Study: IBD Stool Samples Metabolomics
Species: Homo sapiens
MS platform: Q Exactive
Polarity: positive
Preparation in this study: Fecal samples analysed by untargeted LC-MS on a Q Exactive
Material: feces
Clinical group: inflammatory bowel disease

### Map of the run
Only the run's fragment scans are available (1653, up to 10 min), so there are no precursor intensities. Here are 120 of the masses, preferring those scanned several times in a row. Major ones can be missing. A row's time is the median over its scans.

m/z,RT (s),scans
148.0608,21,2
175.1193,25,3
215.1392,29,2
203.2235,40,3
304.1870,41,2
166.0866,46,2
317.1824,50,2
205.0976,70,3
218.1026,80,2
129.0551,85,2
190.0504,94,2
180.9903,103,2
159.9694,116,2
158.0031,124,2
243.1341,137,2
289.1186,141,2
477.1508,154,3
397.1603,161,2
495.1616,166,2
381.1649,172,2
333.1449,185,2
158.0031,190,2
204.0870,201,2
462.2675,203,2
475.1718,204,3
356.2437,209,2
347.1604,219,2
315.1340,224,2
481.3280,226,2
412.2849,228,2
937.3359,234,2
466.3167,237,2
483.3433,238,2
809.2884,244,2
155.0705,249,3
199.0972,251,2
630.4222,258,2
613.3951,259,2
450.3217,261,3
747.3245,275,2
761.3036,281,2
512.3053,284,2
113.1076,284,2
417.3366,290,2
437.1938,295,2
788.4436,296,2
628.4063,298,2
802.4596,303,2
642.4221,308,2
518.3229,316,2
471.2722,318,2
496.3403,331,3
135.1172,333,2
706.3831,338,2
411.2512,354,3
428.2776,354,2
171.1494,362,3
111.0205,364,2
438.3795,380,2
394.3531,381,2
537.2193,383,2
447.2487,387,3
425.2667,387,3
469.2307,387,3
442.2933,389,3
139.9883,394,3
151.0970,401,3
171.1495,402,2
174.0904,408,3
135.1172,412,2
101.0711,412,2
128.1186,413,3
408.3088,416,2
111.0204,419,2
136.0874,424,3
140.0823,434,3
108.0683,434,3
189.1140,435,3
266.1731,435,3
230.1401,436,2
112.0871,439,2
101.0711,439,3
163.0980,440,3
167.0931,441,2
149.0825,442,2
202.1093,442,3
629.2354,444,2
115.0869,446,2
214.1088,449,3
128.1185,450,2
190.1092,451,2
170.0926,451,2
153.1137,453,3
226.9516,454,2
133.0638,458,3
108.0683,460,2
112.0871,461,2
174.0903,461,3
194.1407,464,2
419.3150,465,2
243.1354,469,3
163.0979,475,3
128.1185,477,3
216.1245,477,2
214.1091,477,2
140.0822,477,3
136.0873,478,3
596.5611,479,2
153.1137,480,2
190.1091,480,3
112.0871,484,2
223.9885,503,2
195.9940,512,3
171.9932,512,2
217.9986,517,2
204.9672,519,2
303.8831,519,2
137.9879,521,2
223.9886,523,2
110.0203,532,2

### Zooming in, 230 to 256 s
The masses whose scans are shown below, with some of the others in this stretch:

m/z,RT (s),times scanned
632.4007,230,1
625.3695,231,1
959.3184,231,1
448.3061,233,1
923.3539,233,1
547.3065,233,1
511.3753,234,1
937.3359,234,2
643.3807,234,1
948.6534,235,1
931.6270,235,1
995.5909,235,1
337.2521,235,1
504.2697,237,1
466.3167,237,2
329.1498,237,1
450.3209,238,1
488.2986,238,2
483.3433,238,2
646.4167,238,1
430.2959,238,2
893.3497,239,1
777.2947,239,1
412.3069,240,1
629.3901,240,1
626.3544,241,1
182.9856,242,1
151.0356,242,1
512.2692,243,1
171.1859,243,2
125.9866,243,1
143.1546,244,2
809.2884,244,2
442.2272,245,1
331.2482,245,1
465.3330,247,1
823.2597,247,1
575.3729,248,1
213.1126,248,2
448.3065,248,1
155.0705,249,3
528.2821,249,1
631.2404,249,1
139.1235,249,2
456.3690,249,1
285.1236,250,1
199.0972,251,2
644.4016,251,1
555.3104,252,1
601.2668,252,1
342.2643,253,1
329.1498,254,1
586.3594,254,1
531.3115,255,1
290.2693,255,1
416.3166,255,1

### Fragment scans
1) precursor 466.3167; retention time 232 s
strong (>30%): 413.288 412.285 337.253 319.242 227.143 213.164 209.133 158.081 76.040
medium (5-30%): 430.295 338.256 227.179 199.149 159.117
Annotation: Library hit: glycocholic acid; C26H43NO6; [M+H]+; CC(CCC(O)=NCC(=O)O)C1CCC2C3C(O)CC4CC(O)CCC4(C)C3CC(O)C12C. A positional isomer or stereoisomer could give the same spectrum.
Peaks:
  76.040 C2H6NO2+
  158.081 C7H12NO3+ (piece *C(C)CCC(O)=NCC(=O)O)
  159.117 C12H15+
  199.149 C15H19+
  209.133 C16H17+
  213.164 C16H21+
  227.143 C16H19O+
  227.179 C17H23+
  319.242 C24H31+
  337.253 C24H33O+
  412.285 C26H38NO3+
  430.295 C26H40NO4+

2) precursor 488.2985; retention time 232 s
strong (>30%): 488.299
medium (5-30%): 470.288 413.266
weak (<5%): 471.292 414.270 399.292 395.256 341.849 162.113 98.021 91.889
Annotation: Elutes with scan 1, and together they fit one molecule, C26H43NO6, as [M+H]+ there and [M+Na]+ here. [M+Na]+ of C26H43NO6; probably glycocholic acid, CC(CCC(=O)NCC(=O)O)C1CCC2C3C(O)CC4CC(O)CCC4(C)C3CC(O)C12C or a near isomer. (p = 0.80). Likely class: Steroids and steroid derivatives.
Ranked candidates for C26H43NO6 [M+Na]+:
  glycocholic acid, CC(CCC(=O)NCC(=O)O)C1CCC2C3C(O)CC4CC(O)CCC4(C)C3CC(O)C12C, p=0.38
  CC(CCC(=O)NCC(=O)O)C1CCC2C3CC(O)C4CC(O)CCC4(C)C3CC(O)C12C, p=0.11
  CC(CCC(=O)NCC(=O)O)C1CCC2C3(O)CCC4CC(O)CCC4(C)C3CC(O)C12C, p=0.05
  not listed, p=0.46
Peaks:
  98.021 C2H5NNaO2+
  162.113 C7H16NO3+
  395.256 C24H36NaO3+
  413.266 C24H38NaO4+
  470.288 C26H41NNaO5+
  488.299 C26H43NNaO6+ (precursor)

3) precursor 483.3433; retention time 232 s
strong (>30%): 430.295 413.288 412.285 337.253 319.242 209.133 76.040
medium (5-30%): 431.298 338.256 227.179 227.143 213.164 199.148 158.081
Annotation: Elutes with scan 1, and together they fit one molecule, C26H43NO6, as [M+H]+ there and [M+NH4]+ here. glycocholic acid, C26H43NO6, [M+NH4]+, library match (level 2). SMILES CC(CCC(O)=NCC(=O)O)C1CCC2C3C(O)CC4CC(O)CCC4(C)C3CC(O)C12C Stereochemistry is not determined. Belongs to Lipids and lipid-like molecules / Steroids and steroid derivatives.
Peaks:
  76.040 C2H6NO2+
  158.081 C7H12NO3+ (piece *C(C)CCC(O)=NCC(=O)O)
  199.148 C15H19+
  209.133 C16H17+
  213.164 C16H21+
  227.143 C16H19O+
  227.179 C17H23+
  319.242 C24H31+
  337.253 C24H33O+
  412.285 C26H38NO3+
  430.295 C26H40NO4+

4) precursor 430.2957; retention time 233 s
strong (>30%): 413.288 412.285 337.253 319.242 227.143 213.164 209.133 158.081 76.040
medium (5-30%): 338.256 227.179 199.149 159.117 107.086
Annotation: Elutes with scan 1, and together they fit one molecule, C26H43NO6, as [M+H]+ there and [M+H-2H2O]+ here. That would make the ion C26H40NO4+.
Peaks:
  76.040 C2H6NO2+
  107.086 C8H11+
  158.081 C7H12NO3+
  159.117 C12H15+
  199.149 C15H19+
  209.133 C16H17+
  213.164 C16H21+
  227.143 C16H19O+
  227.179 C17H23+
  319.242 C24H31+
  337.253 C24H33O+
  412.285 C26H38NO3+

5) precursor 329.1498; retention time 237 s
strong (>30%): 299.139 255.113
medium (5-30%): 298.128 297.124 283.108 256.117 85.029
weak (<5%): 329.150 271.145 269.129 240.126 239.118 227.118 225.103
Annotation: Best ion formula, uncertain: C18H21N2O4+. (p = 0.59).
Peaks:
  85.029 C4H5O2+
  227.118 C14H15N2O+
  255.113 C15H15N2O2+
  269.129 C16H17N2O2+
  271.145 C16H19N2O2+
  283.108 C16H15N2O3+
  297.124 C17H17N2O3+
  299.139 C17H19N2O3+
  329.150 C18H21N2O4+ (precursor)

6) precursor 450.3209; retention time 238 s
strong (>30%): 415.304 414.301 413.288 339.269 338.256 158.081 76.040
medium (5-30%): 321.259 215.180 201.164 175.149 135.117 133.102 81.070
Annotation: Formula C26H43NO5, ion [M+H]+. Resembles Glycoursodeoxycholic acid (CC(CCC(=O)NCC(=O)O)C1CCC2C3C(O)CC4CC(O)CCC4(C)C3CCC12C) but not peak for peak; possibly an isomer. Could also be glycodeoxycholic acid (CC(CCC(=O)NCC(=O)O)C1CCC2C3CCC4CC(O)CCC4(C)C3CC(O)C12C). (Lipids and lipid-like molecules / Steroids and steroid derivatives).
Peaks:
  76.040 C2H6NO2+
  81.070 C6H9+
  133.102 C10H13+
  135.117 C10H15+
  158.081 C7H12NO3+
  175.149 C13H19+
  201.164 C15H21+
  215.180 C16H23+
  321.259 C24H33+
  339.269 C24H35O+
  414.301 C26H40NO3+

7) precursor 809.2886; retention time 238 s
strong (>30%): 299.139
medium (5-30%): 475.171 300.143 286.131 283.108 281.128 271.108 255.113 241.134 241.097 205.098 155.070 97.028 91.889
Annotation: Low-mass fragments fit 155.070 C8H11O3+, 97.028 C5H5O2+.

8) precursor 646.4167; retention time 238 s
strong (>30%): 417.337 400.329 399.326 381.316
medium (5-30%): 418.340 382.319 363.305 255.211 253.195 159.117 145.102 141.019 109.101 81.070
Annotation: Likely formula C33H56O11 ([M+NH4]+, ion C33H60NO11+).

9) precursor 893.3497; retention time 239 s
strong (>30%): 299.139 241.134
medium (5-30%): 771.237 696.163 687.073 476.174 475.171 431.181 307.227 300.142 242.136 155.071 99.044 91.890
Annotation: Low-mass fragments fit 155.071 C8H11O3+, 99.044 C5H7O2+.

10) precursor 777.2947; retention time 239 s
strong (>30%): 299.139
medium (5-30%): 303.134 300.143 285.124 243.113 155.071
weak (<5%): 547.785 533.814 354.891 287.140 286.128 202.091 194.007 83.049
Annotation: Likely formula C39H44N4O13 ([M+H]+, ion C39H45N4O13+). (p = 0.74). Likely class: Tetrapyrroles and derivatives.
Peaks:
  155.071 C8H11O3+
  243.113 C14H15N2O2+
  285.124 C16H17N2O3+
  299.139 C17H19N2O3+
  303.134 C16H19N2O4+

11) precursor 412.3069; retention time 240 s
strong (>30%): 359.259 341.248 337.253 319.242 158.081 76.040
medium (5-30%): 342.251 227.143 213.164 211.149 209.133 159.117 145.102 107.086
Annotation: Best ion formula, uncertain: C23H42NO5+. (p = 0.80). Likely class: Steroids and steroid derivatives.
Peaks:
  107.086 C8H11+
  145.102 C11H13+
  158.081 C7H12NO3+
  159.117 C12H15+
  209.133 C16H17+
  211.149 C16H19+
  213.164 C16H21+
  341.248 C23H33O2+
  359.259 C23H35O3+

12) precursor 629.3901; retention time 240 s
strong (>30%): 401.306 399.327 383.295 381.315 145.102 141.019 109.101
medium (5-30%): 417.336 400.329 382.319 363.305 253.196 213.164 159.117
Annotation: Appears at about the same time as scan 8, and together they fit one molecule, C33H56O11, as [M+NH4]+ there and [M+H]+ here. The ion is then C33H57O11+.
Peaks:
  109.101 C8H13+
  141.019 C6H5O4+
  145.102 C11H13+
  159.117 C12H15+
  213.164 C16H21+
  253.196 C19H25+
  399.327 C27H43O2+
  401.306 C26H41O3+
  417.336 C27H45O3+

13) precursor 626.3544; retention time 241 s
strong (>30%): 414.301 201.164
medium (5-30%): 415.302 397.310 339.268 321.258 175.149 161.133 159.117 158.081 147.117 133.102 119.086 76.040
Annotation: Likely formula C32H51NO11 ([M+H]+, ion C32H52NO11+). (p = 0.92). Likely class: Steroids and steroid derivatives.
Ranked candidates for C32H51NO11 [M+H]+:
  Glycochenodeoxycholic acid 3-glucuronide, CC(CCC(=O)NCC(=O)O)C1CCC2C3C(O)CC4CC(OC5OC(C(=O)O)C(O)C(O)C5O)CCC4(C)C3CCC12C, p=0.17
  CC(CCC(=O)NCC(=O)O)C1CCC2C3CCC4CC(OC5OC(C(=O)O)C(O)C(O)C5O)CCC4(C)C3CC(O)C12C (in silico), p=0.12
  not listed, p=0.71
Peaks:
  76.040 C2H6NO2+
  119.086 C9H11+
  133.102 C10H13+
  147.117 C11H15+
  158.081 C7H12NO3+
  159.117 C12H15+
  161.133 C12H17+
  175.149 C13H19+
  201.164 C15H21+
  321.258 C24H33+
  339.268 C24H35O+
  397.310 C27H41O2+
  414.301 C26H40NO3+

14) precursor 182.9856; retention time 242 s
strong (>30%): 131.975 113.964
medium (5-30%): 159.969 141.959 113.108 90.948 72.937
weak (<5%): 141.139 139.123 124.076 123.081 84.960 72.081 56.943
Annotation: Likely inorganic or metal-containing ion. (p = 0.80)

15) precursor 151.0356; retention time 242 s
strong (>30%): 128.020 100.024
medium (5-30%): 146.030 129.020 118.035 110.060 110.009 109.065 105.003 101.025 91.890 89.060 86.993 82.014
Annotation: Probably not a sample metabolite as such: magnesium adduct ion, MgC5H7N2O2+. (p = 0.79)

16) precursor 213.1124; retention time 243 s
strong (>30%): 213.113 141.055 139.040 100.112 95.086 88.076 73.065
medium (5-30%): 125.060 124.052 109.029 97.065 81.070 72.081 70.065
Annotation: Losses from the precursor: C5H8O4 to 81.070. Low-mass fragments fit 141.055 C7H9O3+, 139.040 C7H7O3+, 125.060 C7H9O2+, 109.029 C6H5O2+, 97.065 C6H9O+, 95.086 C7H11+, 88.076 C4H10NO+, 81.070 C6H9+, 73.065 C4H9O+, 72.081 C4H10N+, 70.065 C4H8N+.

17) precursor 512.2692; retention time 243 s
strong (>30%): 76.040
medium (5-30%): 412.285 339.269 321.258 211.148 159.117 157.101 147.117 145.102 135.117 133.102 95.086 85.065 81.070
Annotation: Likely formula C26H41NO7S ([M+H]+, ion C26H42NO7S+). (p = 0.72). Likely class: Steroids and steroid derivatives.
Ranked candidates:
  CC(CCC(=O)NCC(=O)O)C1CCC2C3CC=C4CC(OS(=O)(=O)O)CCC4(C)C3CCC12C as [M+H]+, p=0.27
  CC(CCC(=O)NCC(=O)O)C1CCC2C3C(O)CC4CC(OS(=O)(=O)O)CCC4(C)C3CCC12C as [M+H-H2O]+, p=0.05
  not listed, p=0.68
Peaks:
  76.040 C2H6NO2+
  81.070 C6H9+
  85.065 C5H9O+
  95.086 C7H11+
  133.102 C10H13+
  135.117 C10H15+
  145.102 C11H13+
  147.117 C11H15+
  157.101 C12H13+
  159.117 C12H15+
  211.148 C16H19+
  321.258 C24H33+
  339.269 C24H35O+
  412.285 C26H38NO3+

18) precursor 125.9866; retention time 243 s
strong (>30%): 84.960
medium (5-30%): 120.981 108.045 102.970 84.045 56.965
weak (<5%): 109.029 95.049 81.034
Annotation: Probably not a sample metabolite as such: calcium adduct ion, CaC3H4NO2+. (p = 0.65)

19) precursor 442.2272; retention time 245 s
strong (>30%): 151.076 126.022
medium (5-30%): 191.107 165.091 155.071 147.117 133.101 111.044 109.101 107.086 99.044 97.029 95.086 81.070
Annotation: Best ion formula, uncertain: C18H36NO11+. A better scan would help confirm this. (p = 0.73).
Peaks:
  81.070 C6H9+
  95.086 C7H11+
  97.029 C5H5O2+
  99.044 C5H7O2+
  107.086 C8H11+
  109.101 C8H13+
  111.044 C6H7O2+
  133.101 C10H13+
  147.117 C11H15+
  151.076 C9H11O2+
  155.071 C8H11O3+
  165.091 C10H13O2+
  191.107 C12H15O2+

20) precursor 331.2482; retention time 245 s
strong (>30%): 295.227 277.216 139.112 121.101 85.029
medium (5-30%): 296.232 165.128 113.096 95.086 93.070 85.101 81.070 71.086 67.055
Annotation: Likely formula C18H34O5 ([M+H]+, ion C18H35O5+). (p = 0.94).
Peaks:
  67.055 C5H7+
  71.086 C5H11+
  81.070 C6H9+
  85.029 C4H5O2+
  85.101 C6H13+
  93.070 C7H9+
  95.086 C7H11+
  113.096 C7H13O+
  121.101 C9H13+
  139.112 C9H15O+
  165.128 C11H17O+
  277.216 C18H29O2+
  295.227 C18H31O3+

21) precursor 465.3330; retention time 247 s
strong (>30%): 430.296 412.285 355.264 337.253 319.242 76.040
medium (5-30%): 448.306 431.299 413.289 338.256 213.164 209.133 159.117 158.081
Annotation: Ion formula C26H45N2O5+; adduct and structure open. (p = 1.00). Likely class: Steroids and steroid derivatives.
Peaks:
  76.040 C2H6NO2+
  158.081 C7H12NO3+
  159.117 C12H15+
  209.133 C16H17+
  213.164 C16H21+
  319.242 C24H31+
  337.253 C24H33O+
  355.264 C24H35O2+
  412.285 C26H38NO3+
  430.296 C26H40NO4+
  448.306 C26H42NO5+

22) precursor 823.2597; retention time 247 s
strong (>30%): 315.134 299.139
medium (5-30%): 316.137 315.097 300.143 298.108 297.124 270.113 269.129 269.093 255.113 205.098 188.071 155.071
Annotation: Low-mass fragments fit 155.071 C8H11O3+.

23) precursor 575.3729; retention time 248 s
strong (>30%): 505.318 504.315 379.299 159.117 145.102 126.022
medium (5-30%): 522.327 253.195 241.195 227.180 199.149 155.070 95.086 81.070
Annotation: [M+NH4]+ of C29H51NO7S; a weak lead is CC(CCCC(C)C1CCC2C3C(O)CC4CC(O)CCC4(C)C3CC(O)C12C)C(=O)NCCS(=O)(=O)O or something close to it. (p = 0.52). Likely class: Steroids and steroid derivatives.
Ranked candidates for C29H51NO7S [M+NH4]+:
  CC(CCCC(C)C1CCC2C3C(O)CC4CC(O)CCC4(C)C3CC(O)C12C)C(=O)NCCS(=O)(=O)O, p=0.25
  not listed, p=0.75
Peaks:
  81.070 C6H9+
  95.086 C7H11+
  126.022 C2H8NO3S+
  145.102 C11H13+
  155.070 C8H11O3+
  159.117 C12H15+
  199.149 C15H19+
  227.180 C17H23+
  241.195 C18H25+
  253.195 C19H25+
  504.315 C29H46NO4S+
  522.327 C29H48NO5S+

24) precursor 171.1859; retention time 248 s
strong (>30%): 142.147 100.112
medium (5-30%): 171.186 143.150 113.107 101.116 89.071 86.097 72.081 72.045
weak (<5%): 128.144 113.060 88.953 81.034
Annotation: Likely formula C10H22N2 ([M+H]+, ion C10H23N2+). (p = 0.87).
Ranked candidates for C10H22N2 [M+H]+:
  N,N,N',N'-tetraethylethene-1,2-diamine, CCN(C=CN(CC)CC)CC, p=0.17
  not listed, p=0.83
Peaks:
  72.081 C4H10N+
  86.097 C5H12N+
  100.112 C6H14N+
  113.107 C6H13N2+
  128.144 C8H18N+
  171.186 C10H23N2+ (precursor)

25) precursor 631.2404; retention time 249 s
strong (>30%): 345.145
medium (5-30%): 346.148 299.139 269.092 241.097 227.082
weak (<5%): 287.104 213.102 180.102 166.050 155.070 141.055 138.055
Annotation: Candidate ion formulas, none certain: C33H35N4O9+, score 0.16.

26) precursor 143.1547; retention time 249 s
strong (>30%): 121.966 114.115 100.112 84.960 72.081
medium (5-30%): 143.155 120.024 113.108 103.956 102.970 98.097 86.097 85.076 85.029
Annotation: Likely formula C8H18N2 ([M+H]+, ion C8H19N2+). (p = 0.81).
Peaks:
  72.081 C4H10N+
  85.076 C4H9N2+
  86.097 C5H12N+
  98.097 C6H12N+
  100.112 C6H14N+
  113.108 C6H13N2+
  143.155 C8H19N2+ (precursor)

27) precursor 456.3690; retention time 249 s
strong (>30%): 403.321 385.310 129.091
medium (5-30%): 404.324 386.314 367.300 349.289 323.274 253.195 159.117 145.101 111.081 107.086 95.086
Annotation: [M+NH4]+ of C26H46O5; a weak lead is CC(O)C(O)CCC(C)C1CCC2C3C(O)CC4CC(O)CCC4(C)C3CC(O)C12C or something close to it. (p = 0.52). Likely class: Steroids and steroid derivatives.
Ranked candidates for C26H46O5 [M+NH4]+:
  CC(O)C(O)CCC(C)C1CCC2C3C(O)CC4CC(O)CCC4(C)C3CC(O)C12C, p=0.22
  CC(CCC(O)CCO)C1CCC2C3C(O)CC4CC(O)CCC4(C)C3CC(O)C12C, p=0.13
  not listed, p=0.65
Peaks:
  95.086 C7H11+
  107.086 C8H11+
  111.081 C7H11O+
  129.091 C7H13O2+
  145.101 C11H13+
  159.117 C12H15+
  323.274 C24H35+
  367.300 C26H39O+
  385.310 C26H41O2+
  403.321 C26H43O3+

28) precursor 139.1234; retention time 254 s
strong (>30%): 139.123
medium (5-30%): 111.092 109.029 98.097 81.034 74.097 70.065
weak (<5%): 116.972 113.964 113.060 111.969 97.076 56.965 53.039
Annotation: Best ion formula, uncertain: C8H15N2+. The call may need more than this one scan.

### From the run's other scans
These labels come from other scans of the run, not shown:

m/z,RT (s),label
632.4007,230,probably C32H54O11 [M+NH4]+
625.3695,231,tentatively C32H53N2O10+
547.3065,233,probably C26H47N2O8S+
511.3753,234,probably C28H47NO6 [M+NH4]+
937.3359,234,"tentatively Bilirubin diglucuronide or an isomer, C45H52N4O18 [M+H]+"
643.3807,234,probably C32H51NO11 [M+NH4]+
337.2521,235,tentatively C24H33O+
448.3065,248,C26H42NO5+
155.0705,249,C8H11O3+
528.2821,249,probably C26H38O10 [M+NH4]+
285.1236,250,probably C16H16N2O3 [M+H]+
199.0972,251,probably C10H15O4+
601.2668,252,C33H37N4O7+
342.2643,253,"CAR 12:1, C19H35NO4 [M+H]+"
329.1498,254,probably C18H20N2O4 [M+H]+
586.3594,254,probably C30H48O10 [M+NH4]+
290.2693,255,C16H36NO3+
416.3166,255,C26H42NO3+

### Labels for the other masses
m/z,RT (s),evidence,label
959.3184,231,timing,probably [M+Na]+ of the molecule that gives 937.3359 (tentatively Bilirubin diglucuronide or an isomer)
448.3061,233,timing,probably [M+H-H2O]+ of the molecule that gives 466.3167 (putatively glycocholic acid)
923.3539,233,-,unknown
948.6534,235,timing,probably [2M+NH4]+ of the molecule that gives 466.3167 (putatively glycocholic acid)
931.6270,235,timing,probably [2M+H]+ of the molecule that gives 466.3167 (putatively glycocholic acid)
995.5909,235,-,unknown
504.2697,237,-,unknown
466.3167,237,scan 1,"putatively glycocholic acid, C26H43NO6 [M+H]+"
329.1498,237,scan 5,tentatively C18H21N2O4+
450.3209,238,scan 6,"tentatively Glycoursodeoxycholic acid or an isomer, C26H43NO5 [M+H]+"
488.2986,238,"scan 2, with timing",probably [M+Na]+ of the molecule that gives 466.3167 (putatively glycocholic acid)
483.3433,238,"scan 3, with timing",probably [M+NH4]+ of the molecule that gives 466.3167 (putatively glycocholic acid)
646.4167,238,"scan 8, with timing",probably [M+NH4]+ of the molecule that gives 629.3901 (C33H56O11)
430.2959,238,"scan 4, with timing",probably [M+H-2H2O]+ of the molecule that gives 466.3167 (putatively glycocholic acid)
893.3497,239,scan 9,unknown
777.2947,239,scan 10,probably C39H44N4O13 [M+H]+
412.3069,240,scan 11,tentatively C23H42NO5+
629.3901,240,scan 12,probably C33H56O11 [M+H]+
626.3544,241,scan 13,probably C32H51NO11 [M+H]+
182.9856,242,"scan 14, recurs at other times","probably an inorganic or metal-containing ion (perhaps background, or a peak's tail)"
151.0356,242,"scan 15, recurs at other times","probably a magnesium adduct ion (perhaps background, or a peak's tail)"
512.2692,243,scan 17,probably C26H41NO7S [M+H]+
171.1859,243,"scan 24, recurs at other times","probably C10H22N2 [M+H]+ (perhaps background, or a peak's tail)"
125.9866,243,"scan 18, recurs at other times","probably a calcium adduct ion (perhaps background, or a peak's tail)"
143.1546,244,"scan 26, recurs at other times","probably C8H18N2 [M+H]+ (perhaps background, or a peak's tail)"
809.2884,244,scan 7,unknown
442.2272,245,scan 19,tentatively C18H36NO11+
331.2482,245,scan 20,probably C18H34O5 [M+H]+
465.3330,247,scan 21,C26H45N2O5+
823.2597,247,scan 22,unknown
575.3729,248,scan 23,"tentatively CC(CCCC(C)C1CCC2C3C(O)CC4CC(O)CCC4(C)C3CC(O)C12C)C(=O)NCCS(=O)(=O)O or an isomer, C29H51NO7S [M+NH4]+"
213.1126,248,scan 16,unknown
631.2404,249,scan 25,unknown
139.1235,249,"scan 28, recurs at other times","tentatively C8H15N2+ (perhaps background, or a peak's tail)"
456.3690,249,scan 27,"tentatively CC(O)C(O)CCC(C)C1CCC2C3C(O)CC4CC(O)CCC4(C)C3CC(O)C12C or an isomer, C26H46O5 [M+NH4]+"
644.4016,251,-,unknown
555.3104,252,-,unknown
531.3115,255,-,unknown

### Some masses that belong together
- At 234 s, 2 masses probably come from one molecule, tentatively Bilirubin diglucuronide or an isomer (C45H52N4O18): 937.3359 [M+H]+ and 959.3184 [M+Na]+.
- At 237 s, 7 masses probably come from one molecule, putatively glycocholic acid (C26H43NO6): 466.3167 [M+H]+, 488.2986 [M+Na]+, 483.3433 [M+NH4]+, 448.3061 [M+H-H2O]+, 430.2959 [M+H-2H2O]+, 931.6270 [2M+H]+ and 948.6534 [2M+NH4]+.
- At 240 s, 2 masses probably come from one molecule, C33H56O11: 629.3901 [M+H]+ and 646.4167 [M+NH4]+.